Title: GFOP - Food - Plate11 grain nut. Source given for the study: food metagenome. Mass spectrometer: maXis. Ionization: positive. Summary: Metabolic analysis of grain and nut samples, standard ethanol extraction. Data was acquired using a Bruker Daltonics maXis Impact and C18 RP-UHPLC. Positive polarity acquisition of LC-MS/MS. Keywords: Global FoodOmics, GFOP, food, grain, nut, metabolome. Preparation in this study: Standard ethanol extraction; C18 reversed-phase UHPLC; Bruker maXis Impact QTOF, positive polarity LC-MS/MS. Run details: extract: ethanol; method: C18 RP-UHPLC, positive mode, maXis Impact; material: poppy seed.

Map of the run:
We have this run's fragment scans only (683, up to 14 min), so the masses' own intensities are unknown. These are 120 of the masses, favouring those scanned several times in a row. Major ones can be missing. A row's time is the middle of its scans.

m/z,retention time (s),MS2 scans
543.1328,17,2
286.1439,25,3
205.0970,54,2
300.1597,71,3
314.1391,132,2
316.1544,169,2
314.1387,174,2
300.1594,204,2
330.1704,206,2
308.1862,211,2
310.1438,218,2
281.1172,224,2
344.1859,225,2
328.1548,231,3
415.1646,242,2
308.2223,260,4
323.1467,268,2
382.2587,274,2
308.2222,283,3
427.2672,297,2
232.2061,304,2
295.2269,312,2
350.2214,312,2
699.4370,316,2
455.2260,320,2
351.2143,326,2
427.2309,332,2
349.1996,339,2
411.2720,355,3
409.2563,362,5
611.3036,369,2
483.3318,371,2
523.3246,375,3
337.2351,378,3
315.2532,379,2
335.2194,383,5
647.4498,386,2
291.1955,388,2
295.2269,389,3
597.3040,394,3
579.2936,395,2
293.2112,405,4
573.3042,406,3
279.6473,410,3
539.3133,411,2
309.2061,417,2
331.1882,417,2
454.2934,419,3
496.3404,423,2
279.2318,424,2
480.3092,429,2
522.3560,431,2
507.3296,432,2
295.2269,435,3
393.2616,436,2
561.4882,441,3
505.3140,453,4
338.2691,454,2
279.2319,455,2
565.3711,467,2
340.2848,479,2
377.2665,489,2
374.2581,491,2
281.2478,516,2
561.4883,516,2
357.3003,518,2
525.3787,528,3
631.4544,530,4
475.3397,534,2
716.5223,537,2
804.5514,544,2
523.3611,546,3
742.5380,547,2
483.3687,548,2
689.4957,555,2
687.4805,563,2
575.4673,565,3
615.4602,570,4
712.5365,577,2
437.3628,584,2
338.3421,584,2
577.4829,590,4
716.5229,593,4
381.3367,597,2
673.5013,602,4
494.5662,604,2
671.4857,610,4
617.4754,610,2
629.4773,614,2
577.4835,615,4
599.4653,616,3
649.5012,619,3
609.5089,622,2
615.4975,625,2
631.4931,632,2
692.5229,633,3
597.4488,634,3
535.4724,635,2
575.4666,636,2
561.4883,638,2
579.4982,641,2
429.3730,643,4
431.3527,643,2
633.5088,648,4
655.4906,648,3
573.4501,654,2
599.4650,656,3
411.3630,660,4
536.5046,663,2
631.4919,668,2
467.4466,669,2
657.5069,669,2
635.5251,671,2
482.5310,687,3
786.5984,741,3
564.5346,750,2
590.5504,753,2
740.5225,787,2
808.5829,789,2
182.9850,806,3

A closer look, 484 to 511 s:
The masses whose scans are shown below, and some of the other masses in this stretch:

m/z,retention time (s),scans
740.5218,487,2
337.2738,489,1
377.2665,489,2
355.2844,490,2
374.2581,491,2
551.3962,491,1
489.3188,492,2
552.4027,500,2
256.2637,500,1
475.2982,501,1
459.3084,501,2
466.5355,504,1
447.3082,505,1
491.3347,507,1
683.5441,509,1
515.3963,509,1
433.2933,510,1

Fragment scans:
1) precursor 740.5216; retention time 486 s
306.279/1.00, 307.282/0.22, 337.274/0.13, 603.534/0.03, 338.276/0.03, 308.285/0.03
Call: [M+H]+ of C41H74NO8P: LNAPE 18:2/N-18:2, CCCCCC=CCC=CCCCCCCCC(=O)NCCOP(=O)(O)OCC(O)COC(=O)CCCCCCCC=CCC=CCCCCC, or an isomer much like it. (p = 0.98). Class: Glycerophospholipids.
Chance of each structure for C41H74NO8P [M+H]+:
LNAPE 18:2/N-18:2, CCCCCC=CCC=CCCCCCCCC(=O)NCCOP(=O)(O)OCC(O)COC(=O)CCCCCCCC=CCC=CCCCCC (49%)
other (51%)
Annotated peaks:
m/z 306.279 C20H36NO+
m/z 337.274 C21H37O3+

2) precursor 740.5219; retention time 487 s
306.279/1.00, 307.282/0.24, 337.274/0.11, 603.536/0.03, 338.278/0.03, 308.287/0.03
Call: [M+H]+ of C41H74NO8P: LNAPE 18:2/N-18:2, CCCCCC=CCC=CCCCCCCCC(=O)NCCOP(=O)(O)OCC(O)COC(=O)CCCCCCCC=CCC=CCCCCC, or an isomer much like it. (p = 0.98). Class: Glycerophospholipids.
Chance of each structure for C41H74NO8P [M+H]+:
LNAPE 18:2/N-18:2, CCCCCC=CCC=CCCCCCCCC(=O)NCCOP(=O)(O)OCC(O)COC(=O)CCCCCCCC=CCC=CCCCCC (49%)
other (51%)
Annotated peaks:
m/z 306.279 C20H36NO+
m/z 337.274 C21H37O3+

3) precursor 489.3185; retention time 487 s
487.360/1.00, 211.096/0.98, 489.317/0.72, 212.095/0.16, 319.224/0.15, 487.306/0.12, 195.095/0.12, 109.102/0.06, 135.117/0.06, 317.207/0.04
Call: Small ions: 135.117 C10H15+, 109.102 C8H13+.

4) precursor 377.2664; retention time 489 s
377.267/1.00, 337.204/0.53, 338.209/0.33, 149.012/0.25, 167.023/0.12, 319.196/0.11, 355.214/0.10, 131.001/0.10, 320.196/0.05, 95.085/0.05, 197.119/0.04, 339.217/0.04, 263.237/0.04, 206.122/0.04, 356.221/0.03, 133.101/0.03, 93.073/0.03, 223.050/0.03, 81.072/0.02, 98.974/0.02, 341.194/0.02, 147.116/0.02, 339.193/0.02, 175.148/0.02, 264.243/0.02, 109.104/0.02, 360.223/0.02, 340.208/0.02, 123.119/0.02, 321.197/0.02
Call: Ion formula C21H38NaO4+; adduct and structure open. This ion alone may not settle the call. Some main peaks are unassigned, so the spectrum may be mixed.

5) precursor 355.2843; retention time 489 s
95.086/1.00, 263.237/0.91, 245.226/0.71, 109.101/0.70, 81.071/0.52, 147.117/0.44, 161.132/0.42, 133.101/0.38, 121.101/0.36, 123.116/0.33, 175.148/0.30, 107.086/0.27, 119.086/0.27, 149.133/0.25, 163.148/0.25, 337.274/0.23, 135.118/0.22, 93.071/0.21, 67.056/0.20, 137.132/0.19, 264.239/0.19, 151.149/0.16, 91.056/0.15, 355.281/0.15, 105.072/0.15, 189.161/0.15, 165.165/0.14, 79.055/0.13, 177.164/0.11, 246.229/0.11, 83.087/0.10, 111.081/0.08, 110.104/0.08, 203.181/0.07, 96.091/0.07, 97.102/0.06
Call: C21H39O4+; most likely C21H38O4 as [M+H]+. No structure assigned. (p = 0.96).
Annotated peaks:
m/z 79.055 C6H7+
m/z 81.071 C6H9+
m/z 93.071 C7H9+
m/z 95.086 C7H11+
m/z 97.102 C7H13+
m/z 107.086 C8H11+
m/z 109.101 C8H13+
m/z 111.081 C7H11O+
m/z 119.086 C9H11+
m/z 121.101 C9H13+
m/z 123.116 C9H15+
m/z 133.101 C10H13+
m/z 147.117 C11H15+
m/z 149.133 C11H17+
m/z 151.149 C11H19+
m/z 161.132 C12H17+
m/z 163.148 C12H19+
m/z 165.165 C12H21+
m/z 175.148 C13H19+
m/z 177.164 C13H21+
m/z 245.226 C18H29+
m/z 263.237 C18H31O+
m/z 337.274 C21H37O3+

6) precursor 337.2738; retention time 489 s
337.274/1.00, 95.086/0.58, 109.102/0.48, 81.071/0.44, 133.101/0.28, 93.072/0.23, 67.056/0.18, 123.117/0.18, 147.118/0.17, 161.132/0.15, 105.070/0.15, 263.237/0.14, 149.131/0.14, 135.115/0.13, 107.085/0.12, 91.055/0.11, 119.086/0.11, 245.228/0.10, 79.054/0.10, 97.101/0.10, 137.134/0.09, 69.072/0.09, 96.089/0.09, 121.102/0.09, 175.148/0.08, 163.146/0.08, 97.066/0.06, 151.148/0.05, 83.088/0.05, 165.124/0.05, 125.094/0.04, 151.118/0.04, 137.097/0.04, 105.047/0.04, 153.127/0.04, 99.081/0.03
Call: Comes out with scan 5, and together they fit one molecule, C21H38O4, as [M+H]+ there and [M+H-H2O]+ here. A weak lead: MG 18:2, C21H38O4, [M+H-H2O]+. (p = 0.57).
Annotated peaks:
m/z 79.054 C6H7+
m/z 81.071 C6H9+
m/z 91.055 C7H7+
m/z 95.086 C7H11+
m/z 97.101 C7H13+
m/z 99.081 C6H11O+
m/z 105.070 C8H9+
m/z 107.085 C8H11+
m/z 109.102 C8H13+
m/z 119.086 C9H11+
m/z 121.102 C9H13+
m/z 123.117 C9H15+
m/z 133.101 C10H13+
m/z 137.097 C9H13O+
m/z 147.118 C11H15+
m/z 151.148 C11H19+
m/z 153.127 C10H17O+
m/z 161.132 C12H17+
m/z 175.148 C13H19+
m/z 263.237 C18H31O+
m/z 337.274 precursor

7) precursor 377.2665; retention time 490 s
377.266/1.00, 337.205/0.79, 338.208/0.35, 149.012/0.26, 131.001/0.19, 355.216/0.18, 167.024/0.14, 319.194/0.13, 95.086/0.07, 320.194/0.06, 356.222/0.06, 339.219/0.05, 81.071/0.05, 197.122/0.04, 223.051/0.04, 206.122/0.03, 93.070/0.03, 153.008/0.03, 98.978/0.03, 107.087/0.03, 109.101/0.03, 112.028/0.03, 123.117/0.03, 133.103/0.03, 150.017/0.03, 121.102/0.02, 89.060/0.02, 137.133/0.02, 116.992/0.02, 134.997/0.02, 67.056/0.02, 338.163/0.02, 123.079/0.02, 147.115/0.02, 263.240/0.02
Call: Elutes with scan 5, and the two masses fit one molecule, C21H38O4, as [M+H]+ there and [M+Na]+ here. So this ion is probably C21H38NaO4+.

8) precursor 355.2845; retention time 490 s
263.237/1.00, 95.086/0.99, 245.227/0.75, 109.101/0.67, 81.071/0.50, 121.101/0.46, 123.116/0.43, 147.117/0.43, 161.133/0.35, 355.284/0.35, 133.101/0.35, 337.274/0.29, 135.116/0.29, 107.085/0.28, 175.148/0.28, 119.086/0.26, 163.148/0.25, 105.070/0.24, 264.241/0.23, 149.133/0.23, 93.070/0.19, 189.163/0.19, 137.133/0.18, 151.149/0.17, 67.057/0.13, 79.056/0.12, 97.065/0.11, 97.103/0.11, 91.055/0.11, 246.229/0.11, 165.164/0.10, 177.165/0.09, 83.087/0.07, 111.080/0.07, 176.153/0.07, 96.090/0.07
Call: Appears at about the same time as scan 6, and together they fit one molecule, C21H38O4, as [M+H-H2O]+ there and [M+H]+ here. So this ion is probably C21H39O4+.
Annotated peaks:
m/z 81.071 C6H9+
m/z 83.087 C6H11+
m/z 93.070 C7H9+
m/z 95.086 C7H11+
m/z 97.065 C6H9O+
m/z 105.070 C8H9+
m/z 107.085 C8H11+
m/z 109.101 C8H13+
m/z 111.080 C7H11O+
m/z 119.086 C9H11+
m/z 121.101 C9H13+
m/z 133.101 C10H13+
m/z 137.133 C10H17+
m/z 147.117 C11H15+
m/z 149.133 C11H17+
m/z 151.149 C11H19+
m/z 161.133 C12H17+
m/z 163.148 C12H19+
m/z 165.164 C12H21+
m/z 175.148 C13H19+
m/z 177.165 C13H21+
m/z 245.227 C18H29+
m/z 263.237 C18H31O+
m/z 337.274 C21H37O3+
m/z 355.284 precursor

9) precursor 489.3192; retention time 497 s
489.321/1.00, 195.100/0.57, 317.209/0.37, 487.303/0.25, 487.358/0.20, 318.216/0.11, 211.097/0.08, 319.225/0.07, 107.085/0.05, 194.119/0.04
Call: Tentative composition C27H46NaO6+. (p = 0.59).
Annotated peaks:
m/z 107.085 C8H11+
m/z 195.100 C9H16NaO3+
m/z 211.097 C11H15O4+
m/z 317.209 C18H30NaO3+
m/z 319.225 C18H32NaO3+
m/z 489.321 precursor

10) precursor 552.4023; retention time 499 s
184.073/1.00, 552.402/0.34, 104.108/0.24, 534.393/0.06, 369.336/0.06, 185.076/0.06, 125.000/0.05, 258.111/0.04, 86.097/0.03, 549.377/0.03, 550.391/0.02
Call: LPC 20:0, C28H58NO7P, [M+H]+; lysophosphatidylcholine by its class-specific fragments.
Annotated peaks:
m/z 104.108 C5H14NO+
m/z 125.000 C2H6O4P+
m/z 184.073 C5H15NO4P+
m/z 258.111 C8H21NO6P+
m/z 369.336 C23H45O3+
m/z 534.393 C28H57NO6P+
m/z 552.402 precursor

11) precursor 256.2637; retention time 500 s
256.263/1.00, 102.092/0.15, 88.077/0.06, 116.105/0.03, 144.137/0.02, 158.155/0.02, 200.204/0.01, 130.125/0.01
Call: Tentatively amylamine-C11:0, CCCCCCCCCCC(=O)NCCCCC or a related isomer (C16H33NO, [M+H]+). (p = 0.69). Class: Fatty Acyls. This scan alone may not settle the call.
Annotated peaks:
m/z 102.092 C5H12NO+
m/z 158.155 C9H20NO+
m/z 256.263 precursor

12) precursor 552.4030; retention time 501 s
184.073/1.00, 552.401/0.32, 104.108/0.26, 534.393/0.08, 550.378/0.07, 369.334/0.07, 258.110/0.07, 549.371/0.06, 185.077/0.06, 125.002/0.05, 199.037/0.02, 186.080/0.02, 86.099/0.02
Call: LPC 20:0, C28H58NO7P, [M+H]+; lysophosphatidylcholine by its class-specific fragments. The spectrum gives chain length, not branching or attachment site.
Annotated peaks:
m/z 104.108 C5H14NO+
m/z 184.073 C5H15NO4P+
m/z 534.393 C28H57NO6P+
m/z 552.401 precursor

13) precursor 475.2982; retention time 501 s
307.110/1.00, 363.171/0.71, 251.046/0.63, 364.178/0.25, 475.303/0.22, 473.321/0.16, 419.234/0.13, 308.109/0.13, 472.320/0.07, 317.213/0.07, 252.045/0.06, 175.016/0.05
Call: Tentative composition C28H44O4P+. This scan alone may not settle the call.

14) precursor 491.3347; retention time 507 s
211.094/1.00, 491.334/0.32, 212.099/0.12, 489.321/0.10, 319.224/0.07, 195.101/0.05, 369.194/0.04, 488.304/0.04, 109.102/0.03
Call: Candidate ion formulas, none certain: C27H48NaO6+, score 0.16.

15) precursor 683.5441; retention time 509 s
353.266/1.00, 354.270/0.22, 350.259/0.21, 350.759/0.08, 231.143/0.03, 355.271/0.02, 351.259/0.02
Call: Ion formula C38H76NaO8+; adduct and structure open. (p = 0.99).
Annotated peaks:
m/z 353.266 C19H38NaO4+

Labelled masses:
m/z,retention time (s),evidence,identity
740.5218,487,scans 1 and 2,"LNAPE 18:2/N-18:2 or an isomer, C41H74NO8P [M+H]+"
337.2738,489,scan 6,"tentatively MG 18:2, C21H38O4 [M+H-H2O]+"
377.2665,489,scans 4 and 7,probably C21H38NaO4+ (the spectrum may be mixed)
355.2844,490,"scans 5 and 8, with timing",probably [M+H]+ of the molecule that gives 337.2738 (tentatively MG 18:2)
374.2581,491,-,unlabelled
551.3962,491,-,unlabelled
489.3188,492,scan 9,tentatively C27H46NaO6+
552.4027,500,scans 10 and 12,"LPC 20:0, C28H58NO7P [M+H]+"
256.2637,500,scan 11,"tentatively amylamine-C11:0 or an isomer, C16H33NO [M+H]+"
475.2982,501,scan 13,tentatively C28H44O4P+
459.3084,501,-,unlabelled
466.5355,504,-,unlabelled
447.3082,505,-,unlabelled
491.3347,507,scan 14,unlabelled
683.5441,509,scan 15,C38H76NaO8+
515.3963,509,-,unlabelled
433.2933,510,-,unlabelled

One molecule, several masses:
- At 489 s, 2 masses probably come from one molecule, tentatively MG 18:2 (C21H38O4): 337.2738 [M+H-H2O]+ and 355.2844 [M+H]+.